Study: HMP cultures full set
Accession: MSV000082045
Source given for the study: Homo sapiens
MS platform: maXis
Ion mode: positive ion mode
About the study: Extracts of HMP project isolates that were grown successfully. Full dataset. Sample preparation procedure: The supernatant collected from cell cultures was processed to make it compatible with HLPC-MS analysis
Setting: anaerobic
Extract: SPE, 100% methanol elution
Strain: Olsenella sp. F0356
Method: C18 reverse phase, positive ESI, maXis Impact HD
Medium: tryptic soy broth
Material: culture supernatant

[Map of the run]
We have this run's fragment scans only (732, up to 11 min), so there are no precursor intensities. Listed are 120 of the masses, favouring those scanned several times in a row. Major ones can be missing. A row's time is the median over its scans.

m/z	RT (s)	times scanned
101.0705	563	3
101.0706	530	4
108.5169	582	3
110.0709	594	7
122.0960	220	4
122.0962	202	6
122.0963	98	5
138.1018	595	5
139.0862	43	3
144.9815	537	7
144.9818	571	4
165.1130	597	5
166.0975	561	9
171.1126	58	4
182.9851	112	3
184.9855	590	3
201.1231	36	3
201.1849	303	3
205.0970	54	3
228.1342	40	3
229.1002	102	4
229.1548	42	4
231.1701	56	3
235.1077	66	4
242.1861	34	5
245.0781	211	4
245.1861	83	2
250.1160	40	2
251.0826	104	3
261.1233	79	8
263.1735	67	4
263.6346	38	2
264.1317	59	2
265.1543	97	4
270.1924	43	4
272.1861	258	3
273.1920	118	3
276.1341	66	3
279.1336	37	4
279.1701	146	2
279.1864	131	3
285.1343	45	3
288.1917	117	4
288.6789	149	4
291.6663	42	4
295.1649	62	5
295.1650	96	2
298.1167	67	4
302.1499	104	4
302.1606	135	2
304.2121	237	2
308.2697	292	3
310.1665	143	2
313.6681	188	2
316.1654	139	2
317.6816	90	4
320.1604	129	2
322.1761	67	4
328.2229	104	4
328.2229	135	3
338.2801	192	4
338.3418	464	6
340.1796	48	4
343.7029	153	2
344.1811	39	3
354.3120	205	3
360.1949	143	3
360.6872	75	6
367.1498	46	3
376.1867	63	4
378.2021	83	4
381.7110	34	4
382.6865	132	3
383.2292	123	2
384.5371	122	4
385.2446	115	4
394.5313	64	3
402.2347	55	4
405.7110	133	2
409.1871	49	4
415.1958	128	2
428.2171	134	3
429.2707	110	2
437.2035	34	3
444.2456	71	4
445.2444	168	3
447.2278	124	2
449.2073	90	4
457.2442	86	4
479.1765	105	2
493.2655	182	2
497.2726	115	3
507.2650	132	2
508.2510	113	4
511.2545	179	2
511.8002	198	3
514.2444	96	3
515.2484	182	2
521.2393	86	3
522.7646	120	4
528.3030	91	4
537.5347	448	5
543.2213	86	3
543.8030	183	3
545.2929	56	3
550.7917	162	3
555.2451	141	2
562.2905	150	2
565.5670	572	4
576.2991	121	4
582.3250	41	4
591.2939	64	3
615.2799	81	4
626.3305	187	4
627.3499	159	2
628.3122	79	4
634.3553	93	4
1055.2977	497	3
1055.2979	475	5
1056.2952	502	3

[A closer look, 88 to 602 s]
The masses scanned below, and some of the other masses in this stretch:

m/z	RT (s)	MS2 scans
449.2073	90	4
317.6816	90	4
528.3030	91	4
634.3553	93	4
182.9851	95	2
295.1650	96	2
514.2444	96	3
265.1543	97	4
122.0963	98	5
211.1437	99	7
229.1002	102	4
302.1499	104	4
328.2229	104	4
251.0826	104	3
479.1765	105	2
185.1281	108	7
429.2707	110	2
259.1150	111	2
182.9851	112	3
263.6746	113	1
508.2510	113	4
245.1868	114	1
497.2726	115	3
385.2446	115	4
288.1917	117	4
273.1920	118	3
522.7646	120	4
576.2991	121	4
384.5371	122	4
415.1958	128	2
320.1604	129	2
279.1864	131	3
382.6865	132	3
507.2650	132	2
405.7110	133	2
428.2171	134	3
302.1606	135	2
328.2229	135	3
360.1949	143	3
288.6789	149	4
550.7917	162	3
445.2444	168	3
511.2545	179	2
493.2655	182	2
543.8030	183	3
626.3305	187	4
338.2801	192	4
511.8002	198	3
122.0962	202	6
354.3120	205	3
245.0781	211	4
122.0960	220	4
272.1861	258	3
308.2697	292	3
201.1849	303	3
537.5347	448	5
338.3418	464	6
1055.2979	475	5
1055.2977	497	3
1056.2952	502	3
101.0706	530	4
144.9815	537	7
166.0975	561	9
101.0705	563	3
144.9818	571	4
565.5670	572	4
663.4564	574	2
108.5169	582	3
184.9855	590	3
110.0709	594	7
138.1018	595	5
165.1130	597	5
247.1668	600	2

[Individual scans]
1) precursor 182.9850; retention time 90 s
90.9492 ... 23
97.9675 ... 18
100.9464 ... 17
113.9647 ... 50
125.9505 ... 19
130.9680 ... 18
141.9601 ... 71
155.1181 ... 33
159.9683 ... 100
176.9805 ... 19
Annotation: Likely inorganic or metal-containing ion. This scan alone may not settle the call. Confidence 0.78.

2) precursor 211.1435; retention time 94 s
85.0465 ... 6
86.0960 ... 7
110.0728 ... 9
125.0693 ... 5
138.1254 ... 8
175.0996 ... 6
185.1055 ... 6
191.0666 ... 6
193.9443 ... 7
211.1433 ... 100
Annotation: Tentative composition C11H19N2O2+.

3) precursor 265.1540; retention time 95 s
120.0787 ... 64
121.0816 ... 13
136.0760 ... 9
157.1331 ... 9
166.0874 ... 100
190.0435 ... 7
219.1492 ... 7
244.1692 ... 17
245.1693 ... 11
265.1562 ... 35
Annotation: Tentative composition C14H21N2O3+.

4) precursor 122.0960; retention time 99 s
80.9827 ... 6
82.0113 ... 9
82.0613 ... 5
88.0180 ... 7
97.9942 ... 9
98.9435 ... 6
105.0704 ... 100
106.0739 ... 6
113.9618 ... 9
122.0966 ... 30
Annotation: The ion is C8H12N+. Confidence 0.98. Class: Benzene and substituted derivatives. This scan alone may not settle the call.
Peak formulas, by exact mass: 105.0704 = C8H9+ (NH3 lost) | 122.0966 = precursor

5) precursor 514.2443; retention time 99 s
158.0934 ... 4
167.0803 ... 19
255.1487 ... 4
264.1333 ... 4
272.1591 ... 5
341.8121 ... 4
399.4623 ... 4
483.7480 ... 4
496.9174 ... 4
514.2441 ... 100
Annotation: Ion C21H36N7O6S+, likely [M+H]+ of C21H35N7O6S; structure open. This scan alone may not settle the call. Confidence 0.77.
Peak formulas, by exact mass: 167.0803 = C8H11N2O2+ | 264.1333 = C13H18N3O3+ | 514.2441 = precursor

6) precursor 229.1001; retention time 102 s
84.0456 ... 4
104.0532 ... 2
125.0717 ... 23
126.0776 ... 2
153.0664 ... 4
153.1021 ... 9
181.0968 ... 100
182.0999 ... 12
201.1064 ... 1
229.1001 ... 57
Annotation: Tentatively cyclo(methionylpropyl), CSCCC1NC(=O)C2CCCN2C1=O or a related isomer (C10H16N2O2S, [M+H]+). Confidence 0.60.
Peak formulas, by exact mass: 125.0717 = C6H9N2O+ | 153.1021 = C8H13N2O+ (C2H4OS lost) | 181.0968 = C9H13N2O2+ (CH4S lost) | 229.1001 = precursor

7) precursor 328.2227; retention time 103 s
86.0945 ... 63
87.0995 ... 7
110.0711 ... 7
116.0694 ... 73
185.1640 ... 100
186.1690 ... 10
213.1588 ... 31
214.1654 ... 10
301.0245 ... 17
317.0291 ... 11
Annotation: Ion C16H30N3O4+, likely [M+H]+ of C16H29N3O4; structure open. Confidence 0.94. Class: Carboxylic acids and derivatives.
Chance of each structure for C16H29N3O4 [M+H]+: Val-Leu-Pro, CC(C)CC(NC(=O)C(N)C(C)C)C(=O)N1CCCC1C(=O)O: 0.29 | Val-Ile-Pro, CCC(C)C(NC(=O)C(N)C(C)C)C(=O)N1CCCC1C(=O)O: 0.14 | Ile-Val-Pro, CCC(C)C(N)C(=O)NC(C(=O)N1CCCC1C(=O)O)C(C)C: 0.06 | Leu-Val-Pro, CC(C)CC(N)C(=O)NC(C(=O)N1CCCC1C(=O)O)C(C)C: 0.05 | something else: 0.46
Peak formulas, by exact mass: 110.0711 = C5H8N3+ | 116.0694 = C5H10NO2+ | 185.1640 = C10H21N2O+ | 213.1588 = C11H21N2O2+

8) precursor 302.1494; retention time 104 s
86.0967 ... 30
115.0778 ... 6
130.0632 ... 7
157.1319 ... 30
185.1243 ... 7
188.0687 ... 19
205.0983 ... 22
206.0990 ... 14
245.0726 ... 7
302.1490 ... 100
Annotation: Ion C16H20N3O3+, likely [M+H]+ of C16H19N3O3; structure open.

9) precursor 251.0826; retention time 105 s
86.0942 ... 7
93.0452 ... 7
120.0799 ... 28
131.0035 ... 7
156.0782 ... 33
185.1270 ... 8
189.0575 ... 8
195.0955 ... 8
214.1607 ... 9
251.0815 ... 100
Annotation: Appears at about the same time as scan 6, and the two masses fit one molecule, C10H16N2O2S, as [M+H]+ there and [M+Na]+ here. So this ion is probably C10H16N2NaO2S+.

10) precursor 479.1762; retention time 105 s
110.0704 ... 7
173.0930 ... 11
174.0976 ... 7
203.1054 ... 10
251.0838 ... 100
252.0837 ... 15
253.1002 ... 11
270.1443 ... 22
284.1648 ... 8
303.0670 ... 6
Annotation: Elutes with scan 6, and the two masses fit one molecule, C10H16N2O2S, as [M+H]+ there and [2M+Na]+ here. So this ion is probably C20H32N4NaO4S2+.
Peak formulas, by exact mass: 110.0704 = C5H8N3+ | 173.0930 = C10H14NaO+ | 203.1054 = C13H15O2+

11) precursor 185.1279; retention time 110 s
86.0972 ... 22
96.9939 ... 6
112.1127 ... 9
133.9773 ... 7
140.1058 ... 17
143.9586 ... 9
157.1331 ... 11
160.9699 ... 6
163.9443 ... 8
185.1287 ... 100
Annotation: Ion C9H17N2O2+, likely [M+H]+ of C9H16N2O2; structure open.

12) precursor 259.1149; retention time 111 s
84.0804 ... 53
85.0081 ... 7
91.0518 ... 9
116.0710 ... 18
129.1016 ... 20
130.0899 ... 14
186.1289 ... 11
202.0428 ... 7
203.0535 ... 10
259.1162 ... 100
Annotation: Small ions: 84.0804 C5H10N+. No formula scored well. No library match.

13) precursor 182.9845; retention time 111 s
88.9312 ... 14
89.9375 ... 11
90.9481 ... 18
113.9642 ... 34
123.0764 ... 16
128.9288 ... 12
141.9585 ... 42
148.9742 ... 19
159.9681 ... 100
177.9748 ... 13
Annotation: Likely inorganic or metal-containing ion. This scan alone may not settle the call. Confidence 0.78.

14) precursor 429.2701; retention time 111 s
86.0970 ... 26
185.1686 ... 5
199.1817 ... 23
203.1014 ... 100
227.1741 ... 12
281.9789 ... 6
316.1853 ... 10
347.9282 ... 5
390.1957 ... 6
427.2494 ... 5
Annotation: Tentative composition C20H37N4O6+. Confidence 0.87.
Peak formulas, by exact mass: 86.0970 = C5H12N+ | 203.1014 = C8H15N2O4+ | 227.1741 = C12H23N2O2+ | 316.1853 = C14H26N3O5+

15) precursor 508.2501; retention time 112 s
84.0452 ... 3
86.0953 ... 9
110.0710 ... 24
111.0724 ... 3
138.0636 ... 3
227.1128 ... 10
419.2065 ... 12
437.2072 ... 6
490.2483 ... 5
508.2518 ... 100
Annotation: Ion C22H34N7O7+, likely [M+H]+ of C22H33N7O7; structure open. Confidence 0.82. Class: Polypeptides.
Chance of each structure for C22H33N7O7 [M+H]+: CC(C)CC(NC(=O)CNC(=O)C1CCC(=O)N1)C(=O)NC(Cc1cnc[nH]1)C(=O)NC(C)C(=O)O (in silico): 0.12 | CCC(C)C(NC(=O)CNC(=O)C1CCC(=O)N1)C(=O)NC(Cc1cnc[nH]1)C(=O)NC(C)C(=O)O (in silico): 0.07 | something else: 0.81
Peak formulas, by exact mass: 84.0452 = C4H6NO+ | 86.0953 = C5H12N+ | 110.0710 = C5H8N3+ | 508.2518 = precursor

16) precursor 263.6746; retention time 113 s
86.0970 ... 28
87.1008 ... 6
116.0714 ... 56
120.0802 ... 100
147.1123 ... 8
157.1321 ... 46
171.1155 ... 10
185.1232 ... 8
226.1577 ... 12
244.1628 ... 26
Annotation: No formula scored well. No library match.

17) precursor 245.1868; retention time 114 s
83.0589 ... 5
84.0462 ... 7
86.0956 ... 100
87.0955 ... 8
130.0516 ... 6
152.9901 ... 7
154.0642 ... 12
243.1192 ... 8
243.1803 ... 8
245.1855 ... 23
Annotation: Ion C12H25N2O3+, likely [M+H]+ of C12H24N2O3; structure open. Confidence 0.88. Class: Carboxylic acids and derivatives. This scan alone may not settle the call.
Chance of each structure for C12H24N2O3 [M+H]+: Leucylleucine, CC(C)CC(N)C(=O)NC(CC(C)C)C(=O)O: 0.09 | H-Ile-Leu-OH, CCC(C)C(N)C(=O)NC(CC(C)C)C(=O)O: 0.05 | H-Leu-Ile-OH, CCC(C)C(NC(=O)C(N)CC(C)C)C(=O)O: 0.05 | something else: 0.81
Peak formulas, by exact mass: 83.0589 = C4H7N2+ | 86.0956 = C5H12N+ | 245.1855 = precursor

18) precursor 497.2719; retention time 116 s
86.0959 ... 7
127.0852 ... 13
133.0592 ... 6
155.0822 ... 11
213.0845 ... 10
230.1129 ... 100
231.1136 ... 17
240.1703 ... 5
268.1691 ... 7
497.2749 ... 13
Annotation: Tentatively CCC(C)C(NC(=O)C1CCCN1C(=O)CN)C(=O)N1CCCC1C(=O)NC(CC(N)=O)C(=O)O or a related isomer (C22H36N6O7, [M+H]+). Confidence 0.52. Class: Polypeptides.
Peak formulas, by exact mass: 86.0959 = C5H12N+ | 155.0822 = C7H11N2O2+ | 230.1129 = C9H16N3O4+ | 240.1703 = C12H22N3O2+ | 268.1691 = C18H22NO+

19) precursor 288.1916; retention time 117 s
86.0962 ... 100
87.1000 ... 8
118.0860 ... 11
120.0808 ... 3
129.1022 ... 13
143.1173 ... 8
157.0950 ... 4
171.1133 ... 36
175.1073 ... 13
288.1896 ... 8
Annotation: Tentatively Ile-Gly-Val, CCC(C)C(N)C(=O)NCC(=O)NC(C(=O)O)C(C)C or a related isomer (C13H25N3O4, [M+H]+). Confidence 0.55. Class: Polypeptides.
Peak formulas, by exact mass: 86.0962 = C5H12N+ | 118.0860 = C5H12NO2+ | 129.1022 = C6H13N2O+ | 143.1173 = C7H15N2O+ | 171.1133 = C8H15N2O2+ | 175.1073 = C7H15N2O3+ | 288.1896 = precursor

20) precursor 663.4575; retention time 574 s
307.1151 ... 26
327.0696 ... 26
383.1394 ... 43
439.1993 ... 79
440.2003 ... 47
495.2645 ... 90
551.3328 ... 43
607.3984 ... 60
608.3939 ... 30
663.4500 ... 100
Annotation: Tentative composition C42H64O4P+.

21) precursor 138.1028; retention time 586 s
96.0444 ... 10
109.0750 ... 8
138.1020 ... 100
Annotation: Tentative composition C7H12N3+. This scan alone may not settle the call.

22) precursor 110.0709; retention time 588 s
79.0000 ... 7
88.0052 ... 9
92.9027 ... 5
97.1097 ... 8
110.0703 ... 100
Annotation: Tentative composition C5H8N3+.

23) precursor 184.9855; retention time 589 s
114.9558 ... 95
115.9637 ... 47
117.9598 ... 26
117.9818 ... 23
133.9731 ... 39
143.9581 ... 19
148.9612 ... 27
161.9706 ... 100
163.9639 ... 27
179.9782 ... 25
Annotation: Likely inorganic or metal-containing ion. Confidence 0.80.

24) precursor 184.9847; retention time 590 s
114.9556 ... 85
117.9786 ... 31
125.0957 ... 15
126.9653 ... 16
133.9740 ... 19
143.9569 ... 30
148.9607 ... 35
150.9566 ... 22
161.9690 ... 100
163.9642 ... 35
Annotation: Likely inorganic or metal-containing ion. Confidence 0.80.

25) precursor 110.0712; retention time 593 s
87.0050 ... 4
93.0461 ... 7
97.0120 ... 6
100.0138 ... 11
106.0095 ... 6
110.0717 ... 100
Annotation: Tentative composition C5H8N3+. This scan alone may not settle the call.

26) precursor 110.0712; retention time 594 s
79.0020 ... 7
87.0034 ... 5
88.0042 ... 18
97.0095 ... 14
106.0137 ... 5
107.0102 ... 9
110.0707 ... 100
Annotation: Ion C5H8N3+, likely [M+H]+ of C5H7N3; structure open.

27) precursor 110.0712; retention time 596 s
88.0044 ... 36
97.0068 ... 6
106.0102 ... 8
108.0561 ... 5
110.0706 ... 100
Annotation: Tentative composition C5H8N3+.

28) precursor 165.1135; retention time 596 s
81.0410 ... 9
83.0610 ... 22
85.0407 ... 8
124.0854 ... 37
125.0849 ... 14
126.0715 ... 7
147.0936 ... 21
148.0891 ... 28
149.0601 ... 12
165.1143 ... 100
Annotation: The ion is C8H13N4+. This scan alone may not settle the call.

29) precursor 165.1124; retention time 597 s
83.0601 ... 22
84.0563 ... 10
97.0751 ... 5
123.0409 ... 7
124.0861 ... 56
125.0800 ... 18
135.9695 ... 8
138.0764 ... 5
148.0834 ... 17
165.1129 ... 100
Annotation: Tentative composition C8H13N4+. This scan alone may not settle the call. Confidence 0.79.
Peak formulas, by exact mass: 83.0601 = C4H7N2+ (C4H6N2 lost) | 84.0563 = C3H6N3+ (C5H7N lost) | 97.0751 = C5H9N2+ (C3H4N2 lost) | 124.0861 = C6H10N3+ (C2H3N lost) | 165.1129 = precursor

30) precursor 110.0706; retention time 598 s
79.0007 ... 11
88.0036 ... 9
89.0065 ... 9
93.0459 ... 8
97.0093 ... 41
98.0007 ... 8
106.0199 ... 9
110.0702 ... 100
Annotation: The ion is C5H8N3+. This scan alone may not settle the call.

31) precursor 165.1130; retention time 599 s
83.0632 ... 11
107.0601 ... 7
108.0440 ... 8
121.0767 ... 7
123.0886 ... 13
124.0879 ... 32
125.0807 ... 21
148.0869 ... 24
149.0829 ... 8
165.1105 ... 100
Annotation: Precursor loses NH3 to 148.0869. No formula scored well. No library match.

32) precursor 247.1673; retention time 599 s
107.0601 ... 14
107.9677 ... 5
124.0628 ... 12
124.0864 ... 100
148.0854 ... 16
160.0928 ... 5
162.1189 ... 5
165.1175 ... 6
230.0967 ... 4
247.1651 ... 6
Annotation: Tentative composition C12H19N6+. This scan alone may not settle the call. Confidence 0.90.
Peak formulas, by exact mass: 107.0601 = C6H7N2+ | 124.0864 = C6H10N3+ | 148.0854 = C8H10N3+ (C4H9N3 lost) | 247.1651 = precursor

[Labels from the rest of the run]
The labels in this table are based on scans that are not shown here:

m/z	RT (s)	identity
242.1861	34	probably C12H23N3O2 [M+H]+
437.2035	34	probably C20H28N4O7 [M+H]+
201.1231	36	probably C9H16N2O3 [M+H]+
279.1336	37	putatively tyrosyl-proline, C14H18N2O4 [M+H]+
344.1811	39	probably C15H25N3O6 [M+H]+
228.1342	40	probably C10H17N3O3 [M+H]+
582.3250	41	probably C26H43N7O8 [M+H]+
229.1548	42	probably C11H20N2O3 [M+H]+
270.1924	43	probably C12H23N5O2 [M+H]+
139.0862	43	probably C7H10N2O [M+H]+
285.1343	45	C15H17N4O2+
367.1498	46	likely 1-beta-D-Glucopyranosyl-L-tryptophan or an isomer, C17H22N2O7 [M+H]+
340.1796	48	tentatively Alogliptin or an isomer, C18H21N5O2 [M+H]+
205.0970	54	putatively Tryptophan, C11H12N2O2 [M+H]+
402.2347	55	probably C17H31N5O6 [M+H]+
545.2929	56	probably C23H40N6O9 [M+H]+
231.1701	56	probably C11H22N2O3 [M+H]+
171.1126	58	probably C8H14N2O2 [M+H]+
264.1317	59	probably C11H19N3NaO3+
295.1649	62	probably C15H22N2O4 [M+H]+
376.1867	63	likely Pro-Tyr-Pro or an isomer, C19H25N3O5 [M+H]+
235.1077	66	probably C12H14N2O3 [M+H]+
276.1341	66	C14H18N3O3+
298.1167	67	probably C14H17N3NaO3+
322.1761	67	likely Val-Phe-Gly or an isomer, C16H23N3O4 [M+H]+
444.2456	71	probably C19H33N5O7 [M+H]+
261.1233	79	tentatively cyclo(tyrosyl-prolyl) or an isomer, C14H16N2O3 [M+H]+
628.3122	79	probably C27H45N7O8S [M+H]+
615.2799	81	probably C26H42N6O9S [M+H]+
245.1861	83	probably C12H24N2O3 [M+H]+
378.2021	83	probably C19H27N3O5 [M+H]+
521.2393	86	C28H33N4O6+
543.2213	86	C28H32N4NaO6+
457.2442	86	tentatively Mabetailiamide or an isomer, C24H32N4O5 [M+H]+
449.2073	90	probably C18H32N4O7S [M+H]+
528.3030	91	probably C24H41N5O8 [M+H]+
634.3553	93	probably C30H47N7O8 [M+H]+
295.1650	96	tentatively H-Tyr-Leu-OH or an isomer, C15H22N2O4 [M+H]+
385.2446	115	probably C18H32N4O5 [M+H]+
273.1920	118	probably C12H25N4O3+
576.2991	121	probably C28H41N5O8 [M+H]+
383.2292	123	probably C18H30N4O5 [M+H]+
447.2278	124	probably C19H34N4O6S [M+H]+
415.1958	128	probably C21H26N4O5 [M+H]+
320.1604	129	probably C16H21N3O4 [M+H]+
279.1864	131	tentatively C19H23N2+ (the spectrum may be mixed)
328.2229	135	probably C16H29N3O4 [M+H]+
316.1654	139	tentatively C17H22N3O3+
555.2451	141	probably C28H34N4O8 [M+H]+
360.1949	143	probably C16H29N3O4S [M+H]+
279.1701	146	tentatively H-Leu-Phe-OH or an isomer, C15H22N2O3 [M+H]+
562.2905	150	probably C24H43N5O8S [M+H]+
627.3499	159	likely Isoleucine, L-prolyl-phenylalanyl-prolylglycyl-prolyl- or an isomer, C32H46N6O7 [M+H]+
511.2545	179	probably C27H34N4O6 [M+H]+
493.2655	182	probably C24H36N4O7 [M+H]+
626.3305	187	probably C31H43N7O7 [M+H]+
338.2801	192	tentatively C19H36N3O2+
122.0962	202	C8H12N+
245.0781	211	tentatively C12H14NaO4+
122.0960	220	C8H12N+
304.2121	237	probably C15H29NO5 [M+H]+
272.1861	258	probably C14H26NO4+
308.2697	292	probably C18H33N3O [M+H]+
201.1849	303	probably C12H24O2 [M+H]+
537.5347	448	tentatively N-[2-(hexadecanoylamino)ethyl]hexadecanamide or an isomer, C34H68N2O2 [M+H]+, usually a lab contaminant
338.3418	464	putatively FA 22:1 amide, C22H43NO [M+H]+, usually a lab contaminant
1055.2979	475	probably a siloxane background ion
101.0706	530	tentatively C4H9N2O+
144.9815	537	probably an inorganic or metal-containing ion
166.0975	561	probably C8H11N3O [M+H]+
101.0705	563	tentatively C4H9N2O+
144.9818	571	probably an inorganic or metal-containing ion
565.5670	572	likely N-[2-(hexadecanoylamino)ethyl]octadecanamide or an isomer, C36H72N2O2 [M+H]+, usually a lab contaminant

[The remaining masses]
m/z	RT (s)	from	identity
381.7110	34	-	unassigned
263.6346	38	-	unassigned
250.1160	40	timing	probably [M+Na]+ of the molecule that gives 228.1342 (C10H17N3O3)
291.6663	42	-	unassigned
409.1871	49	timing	probably [2M+H]+ of the molecule that gives 205.0970 (putatively Tryptophan)
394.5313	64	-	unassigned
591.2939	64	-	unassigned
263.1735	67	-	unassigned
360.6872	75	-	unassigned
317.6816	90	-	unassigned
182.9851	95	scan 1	probably an inorganic or metal-containing ion
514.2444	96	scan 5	probably C21H35N7O6S [M+H]+
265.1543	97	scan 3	tentatively C14H21N2O3+
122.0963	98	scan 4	probably C8H12N+
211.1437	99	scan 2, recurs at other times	tentatively C11H19N2O2+ (perhaps background, or a peak's tail)
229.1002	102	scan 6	tentatively cyclo(methionylpropyl) or an isomer, C10H16N2O2S [M+H]+
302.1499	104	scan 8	probably C16H19N3O3 [M+H]+
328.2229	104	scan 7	probably C16H29N3O4 [M+H]+
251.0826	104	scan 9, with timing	probably [M+Na]+ of the molecule that gives 229.1002 (tentatively cyclo(methionylpropyl) or an isomer)
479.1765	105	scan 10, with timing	probably [2M+Na]+ of the molecule that gives 229.1002 (tentatively cyclo(methionylpropyl) or an isomer)
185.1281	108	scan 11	probably C9H16N2O2 [M+H]+
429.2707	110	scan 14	tentatively C20H37N4O6+
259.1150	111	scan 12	unassigned
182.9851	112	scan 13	probably an inorganic or metal-containing ion
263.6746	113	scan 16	unassigned
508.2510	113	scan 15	probably C22H33N7O7 [M+H]+
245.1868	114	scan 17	probably C12H24N2O3 [M+H]+
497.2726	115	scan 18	tentatively CCC(C)C(NC(=O)C1CCCN1C(=O)CN)C(=O)N1CCCC1C(=O)NC(CC(N)=O)C(=O)O or an isomer, C22H36N6O7 [M+H]+
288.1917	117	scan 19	tentatively Ile-Gly-Val or an isomer, C13H25N3O4 [M+H]+
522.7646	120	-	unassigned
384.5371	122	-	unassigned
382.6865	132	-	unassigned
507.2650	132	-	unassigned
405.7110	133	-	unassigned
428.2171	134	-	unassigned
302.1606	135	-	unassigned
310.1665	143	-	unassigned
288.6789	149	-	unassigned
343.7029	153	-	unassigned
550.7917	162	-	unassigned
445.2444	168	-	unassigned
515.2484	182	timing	probably [M+Na]+ of the molecule that gives 493.2655 (C24H36N4O7)
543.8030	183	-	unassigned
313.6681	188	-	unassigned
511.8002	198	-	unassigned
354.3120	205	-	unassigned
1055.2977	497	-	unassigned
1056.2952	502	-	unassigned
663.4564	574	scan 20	tentatively C42H64O4P+
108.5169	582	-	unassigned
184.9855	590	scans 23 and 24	probably an inorganic or metal-containing ion
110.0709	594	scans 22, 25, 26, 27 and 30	probably C5H7N3 [M+H]+
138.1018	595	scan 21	tentatively C7H12N3+
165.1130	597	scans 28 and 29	probably C8H13N4+
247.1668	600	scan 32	tentatively C12H19N6+

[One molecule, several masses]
- At 40 s, 2 masses probably come from one molecule, C10H17N3O3: 228.1342 [M+H]+ and 250.1160 [M+Na]+.
- At 54 s, 2 masses probably come from one molecule, putatively Tryptophan (C11H12N2O2): 205.0970 [M+H]+ and 409.1871 [2M+H]+.
- At 102 s, 3 masses probably come from one molecule, tentatively cyclo(methionylpropyl) or an isomer (C10H16N2O2S): 229.1002 [M+H]+, 251.0826 [M+Na]+ and 479.1765 [2M+Na]+.
- At 182 s, 2 masses probably come from one molecule, C24H36N4O7: 493.2655 [M+H]+ and 515.2484 [M+Na]+.